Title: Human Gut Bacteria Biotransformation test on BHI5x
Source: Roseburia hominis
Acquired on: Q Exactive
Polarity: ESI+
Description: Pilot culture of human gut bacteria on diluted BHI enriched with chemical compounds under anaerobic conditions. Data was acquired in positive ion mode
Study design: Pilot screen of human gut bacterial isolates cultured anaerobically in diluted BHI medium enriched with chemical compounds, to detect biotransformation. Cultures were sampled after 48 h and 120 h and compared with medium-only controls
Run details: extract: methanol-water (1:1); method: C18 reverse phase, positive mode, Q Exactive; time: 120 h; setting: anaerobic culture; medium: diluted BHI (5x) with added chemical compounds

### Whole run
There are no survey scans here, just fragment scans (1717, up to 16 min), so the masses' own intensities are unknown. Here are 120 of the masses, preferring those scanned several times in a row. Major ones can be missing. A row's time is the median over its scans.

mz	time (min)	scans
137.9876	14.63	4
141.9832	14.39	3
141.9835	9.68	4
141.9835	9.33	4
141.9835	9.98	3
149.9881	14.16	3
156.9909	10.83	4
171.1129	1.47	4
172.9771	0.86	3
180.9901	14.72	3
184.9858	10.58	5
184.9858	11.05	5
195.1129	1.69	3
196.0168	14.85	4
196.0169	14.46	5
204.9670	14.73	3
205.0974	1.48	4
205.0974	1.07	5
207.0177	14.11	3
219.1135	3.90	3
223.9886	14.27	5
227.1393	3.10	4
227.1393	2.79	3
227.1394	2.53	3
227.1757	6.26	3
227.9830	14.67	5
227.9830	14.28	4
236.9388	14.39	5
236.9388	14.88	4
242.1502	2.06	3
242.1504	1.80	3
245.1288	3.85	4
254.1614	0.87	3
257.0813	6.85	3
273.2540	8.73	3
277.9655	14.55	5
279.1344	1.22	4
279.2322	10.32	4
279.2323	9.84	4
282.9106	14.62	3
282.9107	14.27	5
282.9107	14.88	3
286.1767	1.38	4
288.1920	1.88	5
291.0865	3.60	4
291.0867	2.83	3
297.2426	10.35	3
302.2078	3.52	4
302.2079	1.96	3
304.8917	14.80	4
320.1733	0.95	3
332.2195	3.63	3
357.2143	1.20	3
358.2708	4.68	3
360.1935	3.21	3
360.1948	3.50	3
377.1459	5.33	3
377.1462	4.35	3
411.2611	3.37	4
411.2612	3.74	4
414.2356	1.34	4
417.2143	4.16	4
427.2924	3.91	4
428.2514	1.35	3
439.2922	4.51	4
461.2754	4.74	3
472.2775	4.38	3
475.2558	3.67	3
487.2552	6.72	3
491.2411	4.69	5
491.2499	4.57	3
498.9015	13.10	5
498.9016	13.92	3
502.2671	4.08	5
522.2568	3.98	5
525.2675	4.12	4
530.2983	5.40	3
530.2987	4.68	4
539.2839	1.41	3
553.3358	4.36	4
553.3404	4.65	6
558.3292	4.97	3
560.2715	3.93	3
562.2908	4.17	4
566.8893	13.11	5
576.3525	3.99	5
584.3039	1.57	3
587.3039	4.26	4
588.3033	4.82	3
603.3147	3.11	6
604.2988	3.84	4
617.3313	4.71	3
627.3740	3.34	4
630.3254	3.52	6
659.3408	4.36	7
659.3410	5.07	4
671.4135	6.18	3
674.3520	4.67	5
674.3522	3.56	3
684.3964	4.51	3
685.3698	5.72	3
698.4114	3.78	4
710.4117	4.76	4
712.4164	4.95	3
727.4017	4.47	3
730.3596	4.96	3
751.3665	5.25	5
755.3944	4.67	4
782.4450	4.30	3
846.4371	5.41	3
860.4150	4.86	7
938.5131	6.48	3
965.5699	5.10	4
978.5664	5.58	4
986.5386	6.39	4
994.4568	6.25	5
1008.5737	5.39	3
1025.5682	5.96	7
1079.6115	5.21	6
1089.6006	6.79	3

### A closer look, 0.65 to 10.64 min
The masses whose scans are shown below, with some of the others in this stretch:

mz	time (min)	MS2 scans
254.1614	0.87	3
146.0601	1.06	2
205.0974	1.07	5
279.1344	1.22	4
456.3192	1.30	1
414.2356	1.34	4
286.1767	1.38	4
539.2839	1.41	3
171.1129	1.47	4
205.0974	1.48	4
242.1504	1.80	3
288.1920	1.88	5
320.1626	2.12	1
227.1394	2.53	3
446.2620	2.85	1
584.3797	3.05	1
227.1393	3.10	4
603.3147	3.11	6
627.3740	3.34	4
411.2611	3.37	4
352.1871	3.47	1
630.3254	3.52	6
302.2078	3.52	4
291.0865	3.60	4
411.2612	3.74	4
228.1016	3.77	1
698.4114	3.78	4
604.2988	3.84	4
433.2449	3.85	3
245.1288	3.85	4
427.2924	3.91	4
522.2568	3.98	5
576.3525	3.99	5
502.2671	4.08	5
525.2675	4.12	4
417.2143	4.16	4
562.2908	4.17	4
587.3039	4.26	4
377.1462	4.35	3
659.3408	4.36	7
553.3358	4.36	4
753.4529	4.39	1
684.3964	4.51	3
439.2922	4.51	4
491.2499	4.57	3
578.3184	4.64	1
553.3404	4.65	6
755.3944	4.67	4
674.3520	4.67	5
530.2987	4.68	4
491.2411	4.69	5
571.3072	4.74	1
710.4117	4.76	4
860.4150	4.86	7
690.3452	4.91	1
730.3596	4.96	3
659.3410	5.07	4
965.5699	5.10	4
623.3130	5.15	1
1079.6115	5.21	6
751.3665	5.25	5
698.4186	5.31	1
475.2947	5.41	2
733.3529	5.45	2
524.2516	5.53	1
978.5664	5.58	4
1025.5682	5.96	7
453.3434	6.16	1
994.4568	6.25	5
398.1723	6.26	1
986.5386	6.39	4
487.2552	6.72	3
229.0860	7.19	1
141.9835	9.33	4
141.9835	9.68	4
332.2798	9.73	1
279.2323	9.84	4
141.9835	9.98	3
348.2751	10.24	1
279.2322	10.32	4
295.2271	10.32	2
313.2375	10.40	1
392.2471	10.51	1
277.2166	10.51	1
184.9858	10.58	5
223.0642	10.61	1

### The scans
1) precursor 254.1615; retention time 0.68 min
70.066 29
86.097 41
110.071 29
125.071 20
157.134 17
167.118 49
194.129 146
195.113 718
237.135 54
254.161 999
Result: Fragments: 237.135 C11H17N4O2+, 195.113 C10H15N2O2+, 194.129 C10H16N3O+. Ion formula C11H20N5O2+; adduct and structure open. Estimated probability 1.00. Likely class: Carboxylic acids and derivatives.

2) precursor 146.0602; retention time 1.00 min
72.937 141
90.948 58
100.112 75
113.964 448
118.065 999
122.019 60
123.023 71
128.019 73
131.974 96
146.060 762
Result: Ion formula C9H8NO+; adduct and structure open. May be an in-source fragment. Estimated probability 1.00.

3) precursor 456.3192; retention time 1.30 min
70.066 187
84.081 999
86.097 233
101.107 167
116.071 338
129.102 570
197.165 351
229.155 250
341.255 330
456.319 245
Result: Fragment formulas: 197.165 C11H21N2O+, 129.102 C6H13N2O+, 116.071 C5H10NO2+, 84.081 C5H10N+. Likely formula C22H41N5O5 ([M+H]+, ion C22H42N5O5+). Estimated probability 0.99.
Structure candidates for C22H41N5O5 [M+H]+, most likely first: CC(C)CC(NC(=O)C(NC(=O)C(N)CCCCN)C(C)C)C(=O)N1CCCC1C(=O)O (in silico) 7%; CCC(C)C(NC(=O)C(NC(=O)C(N)CCCCN)C(C)C)C(=O)N1CCCC1C(=O)O (in silico) 6%; other 87%

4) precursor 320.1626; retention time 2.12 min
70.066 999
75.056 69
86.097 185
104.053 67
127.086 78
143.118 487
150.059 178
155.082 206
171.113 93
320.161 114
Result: Assigned ions: 155.082 C7H11N2O2+, 143.118 C7H15N2O+, 86.097 C5H12N+, 70.066 C4H8N+. Likely formula C16H21N3O4 ([M+H]+, ion C16H22N3O4+). Estimated probability 0.71.
Structure candidates for C16H21N3O4 [M+H]+, most likely first: Pro-Gly-Phe, O=C(CNC(=O)C1CCCN1)NC(Cc1ccccc1)C(=O)O 14%; Phe-Pro-Gly, NC(Cc1ccccc1)C(=O)N1CCCC1C(=O)NCC(=O)O 8%; Gly-Pro-Phe, NCC(=O)N1CCCC1C(=O)NC(Cc1ccccc1)C(=O)O 6%; other 72%

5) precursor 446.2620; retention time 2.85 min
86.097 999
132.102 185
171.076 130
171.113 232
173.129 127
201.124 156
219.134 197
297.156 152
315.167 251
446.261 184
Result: Assigned ions: 315.167 C13H23N4O5+, 219.134 C9H19N2O4+, 171.113 C8H15N2O2+, 86.097 C5H12N+. Likely formula C19H35N5O7 ([M+H]+, ion C19H36N5O7+). Estimated probability 0.96.

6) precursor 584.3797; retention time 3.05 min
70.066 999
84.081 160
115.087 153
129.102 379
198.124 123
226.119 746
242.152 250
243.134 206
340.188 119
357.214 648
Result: Peaks explained: 226.119 C10H16N3O3+, 70.066 C4H8N+. Likely formula C27H49N7O7 ([M+H]+, ion C27H50N7O7+). Estimated probability 0.99.
Structure candidates for C27H49N7O7 [M+H]+, most likely first: CC(C)CC(NC(=O)C(CCC(N)=O)NC(=O)C1CCCN1C(=O)C(NC(=O)C(N)CCCCN)C(C)C)C(=O)O (in silico) 9%; CCC(C)C(NC(=O)C(CCC(N)=O)NC(=O)C1CCCN1C(=O)C(NC(=O)C(N)CCCCN)C(C)C)C(=O)O (in silico) 3%; other 88%

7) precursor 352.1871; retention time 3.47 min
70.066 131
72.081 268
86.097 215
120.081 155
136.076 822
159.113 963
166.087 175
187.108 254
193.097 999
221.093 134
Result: Peaks explained: 193.097 C10H13N2O2+, 159.113 C7H15N2O2+. Likely formula C17H25N3O5 ([M+H]+, ion C17H26N3O5+). Estimated probability 1.00.
Structure candidates for C17H25N3O5 [M+H]+, most likely first: Gly-Tyr-Ile, CCC(C)C(NC(=O)C(Cc1ccc(O)cc1)NC(=O)CN)C(=O)O 12%; Gly-Tyr-Leu, CC(C)CC(NC(=O)C(Cc1ccc(O)cc1)NC(=O)CN)C(=O)O 10%; other 78%

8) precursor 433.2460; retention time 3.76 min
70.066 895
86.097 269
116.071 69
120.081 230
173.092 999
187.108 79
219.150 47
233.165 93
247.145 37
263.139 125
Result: Peaks explained: 173.092 C7H13N2O3+, 86.097 C5H12N+, 70.066 C4H8N+. Likely formula C22H32N4O5 ([M+H]+, ion C22H33N4O5+). Estimated probability 0.98.

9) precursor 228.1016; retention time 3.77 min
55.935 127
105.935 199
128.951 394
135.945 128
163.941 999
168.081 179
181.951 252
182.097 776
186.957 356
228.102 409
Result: Ion formula probably C14H14NO2+. The call may need more than this one scan. Some main peaks are unassigned, so the spectrum may be mixed.

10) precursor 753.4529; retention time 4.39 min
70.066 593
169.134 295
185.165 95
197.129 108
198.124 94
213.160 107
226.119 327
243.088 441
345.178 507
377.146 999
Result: Fragment formulas: 243.088 C12H11N4O2+, 226.119 C10H16N3O3+, 213.160 C11H21N2O2+, 197.129 C10H17N2O2+, 169.134 C9H17N2O+, 70.066 C4H8N+. Ion formula C35H61N8O10+; adduct and structure open. Estimated probability 0.95.

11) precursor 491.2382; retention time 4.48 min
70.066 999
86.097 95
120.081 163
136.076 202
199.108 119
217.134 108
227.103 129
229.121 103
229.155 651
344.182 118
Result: Low-mass fragments fit 136.076 C8H10NO+, 120.081 C8H10N+, 86.097 C5H12N+, 70.066 C4H8N+. Commonly read as 136.076 (tyrosine immonium), 120.081 (phenylalanine immonium), 70.066 (proline immonium), though other structures fit.

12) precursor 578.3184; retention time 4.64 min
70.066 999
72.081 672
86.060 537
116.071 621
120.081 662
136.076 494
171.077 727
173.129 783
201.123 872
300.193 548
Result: Assigned product ions: 201.123 C9H17N2O3+, 173.129 C8H17N2O2+, 171.077 C7H11N2O3+, 120.081 C8H10N+, 72.081 C4H10N+, 70.066 C4H8N+. Likely formula C28H43N5O8 ([M+H]+, ion C28H44N5O8+). Estimated probability 0.91.

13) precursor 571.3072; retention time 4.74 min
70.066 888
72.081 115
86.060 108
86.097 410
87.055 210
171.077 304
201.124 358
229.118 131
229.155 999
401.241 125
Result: Likely formula C25H42N6O9 ([M+H]+, ion C25H43N6O9+). Estimated probability 0.94. Likely class: Polypeptides.

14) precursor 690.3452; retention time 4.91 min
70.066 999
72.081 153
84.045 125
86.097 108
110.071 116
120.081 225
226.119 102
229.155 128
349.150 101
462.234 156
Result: Likely formula C30H49N7O10 ([M+Na]+, ion C30H49N7NaO10+). Another ion of the same compound would help confirm this. Estimated probability 0.92.

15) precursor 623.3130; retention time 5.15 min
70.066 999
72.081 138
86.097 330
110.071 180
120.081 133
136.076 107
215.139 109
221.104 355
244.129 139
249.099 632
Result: Low-mass fragments fit 120.081 C8H10N+, 110.071 C5H8N3+, 86.097 C5H12N+, 72.081 C4H10N+, 70.066 C4H8N+. Commonly read as 110.071 (histidine immonium), 86.097 (leucine or isoleucine immonium), 70.066 (proline immonium), though other structures fit.

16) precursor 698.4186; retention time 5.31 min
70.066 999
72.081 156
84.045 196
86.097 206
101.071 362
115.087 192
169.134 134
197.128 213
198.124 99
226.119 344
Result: Low-mass fragments fit 115.087 C5H11N2O+, 101.071 C4H9N2O+, 86.097 C5H12N+, 84.045 C4H6NO+, 70.066 C4H8N+. Commonly read as 86.097 (leucine or isoleucine immonium), 84.045 (glutamate or glutamine fragment), 70.066 (proline immonium), though other structures fit.

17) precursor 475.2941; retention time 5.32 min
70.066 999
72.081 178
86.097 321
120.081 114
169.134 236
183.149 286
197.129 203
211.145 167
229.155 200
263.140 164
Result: Assigned product ions: 183.149 C10H19N2O+, 169.134 C9H17N2O+, 86.097 C5H12N+, 70.066 C4H8N+. Likely formula C25H38N4O5 ([M+H]+, ion C25H39N4O5+). Estimated probability 0.92. Likely class: Polypeptides.
Structure candidates for C25H38N4O5 [M+H]+, most likely first: CC(C)CC(NC(=O)C1CCCN1C(=O)C(N)C(C)C)C(=O)NC(Cc1ccccc1)C(=O)O (in silico) 9%; CCC(C)C(NC(=O)C1CCCN1C(=O)C(N)C(C)C)C(=O)NC(Cc1ccccc1)C(=O)O (in silico) 4%; other 87%

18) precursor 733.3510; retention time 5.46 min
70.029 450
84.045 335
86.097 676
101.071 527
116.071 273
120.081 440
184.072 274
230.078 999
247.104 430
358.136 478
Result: Fragment formulas: 230.078 C8H12N3O5+, 101.071 C4H9N2O+, 86.097 C5H12N+. Likely formula C33H48N8O11 ([M+H]+, ion C33H49N8O11+). Estimated probability 0.98. Likely class: Polypeptides.

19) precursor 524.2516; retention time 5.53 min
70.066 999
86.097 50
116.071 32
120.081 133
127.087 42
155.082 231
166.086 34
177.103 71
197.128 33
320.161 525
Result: Assigned product ions: 320.161 C16H22N3O4+, 177.103 C10H13N2O+, 155.082 C7H11N2O2+, 120.081 C8H10N+, 86.097 C5H12N+, 70.066 C4H8N+. Likely formula C27H33N5O6 ([M+H]+, ion C27H34N5O6+). Estimated probability 0.99. Likely class: Polypeptides.
Structure candidates for C27H33N5O6 [M+H]+, most likely first: NCC(=O)NC(Cc1ccccc1)C(=O)N1CCCC1C(=O)NCC(=O)NC(Cc1ccccc1)C(=O)O (in silico) 21%; other 79%

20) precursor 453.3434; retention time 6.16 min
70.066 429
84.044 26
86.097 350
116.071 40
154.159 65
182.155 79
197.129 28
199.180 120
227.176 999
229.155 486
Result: Assigned product ions: 229.155 C11H21N2O3+, 227.176 C12H23N2O2+, 70.066 C4H8N+. Ion formula C24H45N4O4+; adduct and structure open. Estimated probability 0.99. Likely class: Carboxylic acids and derivatives.

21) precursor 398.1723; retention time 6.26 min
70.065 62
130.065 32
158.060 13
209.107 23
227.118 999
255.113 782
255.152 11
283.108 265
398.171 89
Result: Assigned product ions: 283.108 C16H15N2O3+, 255.113 C15H15N2O2+, 227.118 C14H15N2O+, 70.065 C4H8N+. Likely formula C21H23N3O5 ([M+H]+, ion C21H24N3O5+). Estimated probability 0.95. Likely class: Carboxylic acids and derivatives.

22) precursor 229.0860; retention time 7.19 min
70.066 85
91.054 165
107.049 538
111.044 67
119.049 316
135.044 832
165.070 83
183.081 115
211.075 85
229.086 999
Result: C14H12O3, seen as [M+H]+. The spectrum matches Resveratrol, Oc1ccc(C=Cc2cc(O)cc(O)c2)cc1 (MSI level 2).

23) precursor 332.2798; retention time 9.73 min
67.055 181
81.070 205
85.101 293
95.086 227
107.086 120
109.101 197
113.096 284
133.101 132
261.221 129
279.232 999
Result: Peaks explained: 279.232 C18H31O2+, 113.096 C7H13O+, 95.086 C7H11+, 85.101 C6H13+. Likely formula C18H34O4 ([M+NH4]+, ion C18H38NO4+). Estimated probability 0.95.

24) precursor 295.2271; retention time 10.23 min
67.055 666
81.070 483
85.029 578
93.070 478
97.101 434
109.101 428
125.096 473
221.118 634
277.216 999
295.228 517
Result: Ion formula C18H31O3+; adduct and structure open. This scan alone may not settle the call. Estimated probability 0.98.

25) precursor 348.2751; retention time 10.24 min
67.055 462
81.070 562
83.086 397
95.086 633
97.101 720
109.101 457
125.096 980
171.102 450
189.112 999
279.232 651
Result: Assigned ions: 189.112 C9H17O4+, 125.096 C8H13O+, 97.101 C7H13+, 95.086 C7H11+. Likely formula C18H34O5 ([M+NH4]+, ion C18H38NO5+). Estimated probability 0.83. Likely class: Fatty Acyls.

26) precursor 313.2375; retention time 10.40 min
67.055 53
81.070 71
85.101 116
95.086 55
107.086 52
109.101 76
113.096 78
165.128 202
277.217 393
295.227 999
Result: Fragment formulas: 295.227 C18H31O3+, 277.217 C18H29O2+, 165.128 C11H17O+. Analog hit: FA 18:2;O3 | [M+H-H2O]+ | delta +2.0157 | +H2. That gives C18H33O4+. The scaffold is a hypothesis.

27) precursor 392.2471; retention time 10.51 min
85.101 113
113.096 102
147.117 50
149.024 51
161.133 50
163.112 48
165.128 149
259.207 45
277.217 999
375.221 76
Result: Formula candidates: C19H38NO5S+, score 0.59; C22H35ClN3O+, score 0.40. The first would be C19H37NO5S as [M+H]+. Under C19H38NO5S+: fragment formulas: 277.217 C18H29O2+, 165.128 C11H17O+.

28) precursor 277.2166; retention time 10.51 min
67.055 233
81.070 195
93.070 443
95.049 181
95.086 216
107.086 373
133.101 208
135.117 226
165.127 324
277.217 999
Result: Assigned product ions: 165.127 C11H17O+, 107.086 C8H11+, 93.070 C7H9+. Ion formula C18H29O2+; adduct and structure open. Estimated probability 1.00.

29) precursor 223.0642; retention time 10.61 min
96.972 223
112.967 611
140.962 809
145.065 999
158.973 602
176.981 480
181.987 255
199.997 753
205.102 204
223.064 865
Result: Unknown.

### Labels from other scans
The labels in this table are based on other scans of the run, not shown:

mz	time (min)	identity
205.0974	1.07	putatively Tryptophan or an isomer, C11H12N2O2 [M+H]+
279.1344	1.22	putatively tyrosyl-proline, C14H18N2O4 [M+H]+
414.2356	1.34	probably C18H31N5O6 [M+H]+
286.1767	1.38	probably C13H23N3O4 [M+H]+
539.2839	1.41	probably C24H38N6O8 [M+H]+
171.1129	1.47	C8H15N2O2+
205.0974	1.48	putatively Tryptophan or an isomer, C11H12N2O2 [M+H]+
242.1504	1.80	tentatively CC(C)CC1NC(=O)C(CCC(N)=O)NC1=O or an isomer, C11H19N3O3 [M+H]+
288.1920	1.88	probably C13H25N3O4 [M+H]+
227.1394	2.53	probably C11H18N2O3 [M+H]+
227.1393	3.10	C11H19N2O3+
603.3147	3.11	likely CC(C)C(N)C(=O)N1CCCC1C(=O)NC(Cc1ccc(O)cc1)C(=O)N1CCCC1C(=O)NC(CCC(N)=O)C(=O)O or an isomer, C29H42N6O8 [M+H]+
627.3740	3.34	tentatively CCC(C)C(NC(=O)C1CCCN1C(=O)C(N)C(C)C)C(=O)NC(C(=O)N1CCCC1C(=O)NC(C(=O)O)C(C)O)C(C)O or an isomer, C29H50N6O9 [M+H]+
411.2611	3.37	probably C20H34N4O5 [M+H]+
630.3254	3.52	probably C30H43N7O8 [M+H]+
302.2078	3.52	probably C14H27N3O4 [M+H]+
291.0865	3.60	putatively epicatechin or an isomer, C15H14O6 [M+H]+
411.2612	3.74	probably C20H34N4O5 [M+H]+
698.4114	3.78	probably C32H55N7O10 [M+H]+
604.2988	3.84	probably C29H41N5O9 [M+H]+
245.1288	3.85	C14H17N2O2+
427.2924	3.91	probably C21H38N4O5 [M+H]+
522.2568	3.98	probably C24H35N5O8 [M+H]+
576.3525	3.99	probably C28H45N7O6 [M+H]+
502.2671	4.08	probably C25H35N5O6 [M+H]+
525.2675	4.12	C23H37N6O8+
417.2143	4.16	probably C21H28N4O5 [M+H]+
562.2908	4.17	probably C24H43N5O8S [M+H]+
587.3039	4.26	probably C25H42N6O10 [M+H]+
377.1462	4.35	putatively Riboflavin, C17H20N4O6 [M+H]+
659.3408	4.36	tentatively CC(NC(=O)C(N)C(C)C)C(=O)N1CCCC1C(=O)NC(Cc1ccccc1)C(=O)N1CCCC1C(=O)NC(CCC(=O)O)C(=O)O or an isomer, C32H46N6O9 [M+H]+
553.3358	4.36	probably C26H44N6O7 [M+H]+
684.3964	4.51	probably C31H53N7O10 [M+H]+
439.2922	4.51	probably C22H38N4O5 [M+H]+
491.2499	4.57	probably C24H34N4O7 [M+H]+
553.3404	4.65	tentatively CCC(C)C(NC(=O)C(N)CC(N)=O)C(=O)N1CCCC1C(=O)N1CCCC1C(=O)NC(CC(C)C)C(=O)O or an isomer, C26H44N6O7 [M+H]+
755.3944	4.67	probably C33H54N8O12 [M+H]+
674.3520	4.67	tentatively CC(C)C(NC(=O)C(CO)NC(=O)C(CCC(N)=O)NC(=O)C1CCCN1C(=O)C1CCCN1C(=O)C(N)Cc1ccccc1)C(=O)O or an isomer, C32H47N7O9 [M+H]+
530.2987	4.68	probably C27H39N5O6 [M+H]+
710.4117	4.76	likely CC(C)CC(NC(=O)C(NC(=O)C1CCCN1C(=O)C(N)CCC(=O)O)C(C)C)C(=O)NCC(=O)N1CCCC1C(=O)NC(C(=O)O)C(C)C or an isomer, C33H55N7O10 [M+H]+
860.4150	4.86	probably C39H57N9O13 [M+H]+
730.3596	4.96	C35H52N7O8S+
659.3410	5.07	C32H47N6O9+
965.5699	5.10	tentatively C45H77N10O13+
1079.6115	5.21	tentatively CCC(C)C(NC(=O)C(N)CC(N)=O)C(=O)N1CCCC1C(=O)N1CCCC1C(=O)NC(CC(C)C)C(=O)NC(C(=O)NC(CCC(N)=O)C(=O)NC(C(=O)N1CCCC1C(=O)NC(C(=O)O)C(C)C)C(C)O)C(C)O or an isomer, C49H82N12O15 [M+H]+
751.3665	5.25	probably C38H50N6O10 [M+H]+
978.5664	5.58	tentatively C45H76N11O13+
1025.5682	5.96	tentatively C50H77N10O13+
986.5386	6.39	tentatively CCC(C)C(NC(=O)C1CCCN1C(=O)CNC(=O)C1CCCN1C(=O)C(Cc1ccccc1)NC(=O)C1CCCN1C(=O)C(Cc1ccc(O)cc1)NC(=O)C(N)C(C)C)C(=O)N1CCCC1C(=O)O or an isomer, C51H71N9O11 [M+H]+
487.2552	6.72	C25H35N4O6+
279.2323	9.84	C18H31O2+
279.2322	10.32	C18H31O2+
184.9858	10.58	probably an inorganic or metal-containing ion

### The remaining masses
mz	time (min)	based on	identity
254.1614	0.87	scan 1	C11H20N5O2+
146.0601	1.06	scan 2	C9H8NO+
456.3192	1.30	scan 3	probably C22H41N5O5 [M+H]+
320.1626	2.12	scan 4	probably C16H21N3O4 [M+H]+
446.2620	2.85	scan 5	probably C19H35N5O7 [M+H]+
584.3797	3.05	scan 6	probably C27H49N7O7 [M+H]+
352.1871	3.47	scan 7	probably C17H25N3O5 [M+H]+
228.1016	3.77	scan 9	tentatively C14H14NO2+ (the spectrum may be mixed)
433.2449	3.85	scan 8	probably C22H32N4O5 [M+H]+
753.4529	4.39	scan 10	C35H61N8O10+
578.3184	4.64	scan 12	probably C28H43N5O8 [M+H]+
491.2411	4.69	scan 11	unlabelled
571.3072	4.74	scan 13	probably C25H42N6O9 [M+H]+
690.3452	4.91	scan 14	probably C30H49N7O10 [M+Na]+
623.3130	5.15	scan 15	unlabelled
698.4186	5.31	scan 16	unlabelled
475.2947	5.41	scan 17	probably C25H38N4O5 [M+H]+
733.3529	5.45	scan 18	probably C33H48N8O11 [M+H]+
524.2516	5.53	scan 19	probably C27H33N5O6 [M+H]+
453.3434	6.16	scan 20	C24H45N4O4+
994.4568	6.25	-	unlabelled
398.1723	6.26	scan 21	probably C21H23N3O5 [M+H]+
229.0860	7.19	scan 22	putatively Resveratrol, C14H12O3 [M+H]+
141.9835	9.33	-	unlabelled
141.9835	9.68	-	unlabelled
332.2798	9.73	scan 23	probably C18H34O4 [M+NH4]+
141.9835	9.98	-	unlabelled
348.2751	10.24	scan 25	probably C18H34O5 [M+NH4]+
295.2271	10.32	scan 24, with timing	probably [M+H-2H2O]+ of the molecule that gives 348.2751 (C18H34O5)
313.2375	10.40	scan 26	C18H33O4+
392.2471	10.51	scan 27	unlabelled
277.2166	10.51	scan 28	C18H29O2+
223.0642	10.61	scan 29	unlabelled

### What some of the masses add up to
- At 10.24 min, 2 masses probably come from one molecule, C18H34O5: 348.2751 [M+NH4]+ and 295.2271 [M+H-2H2O]+.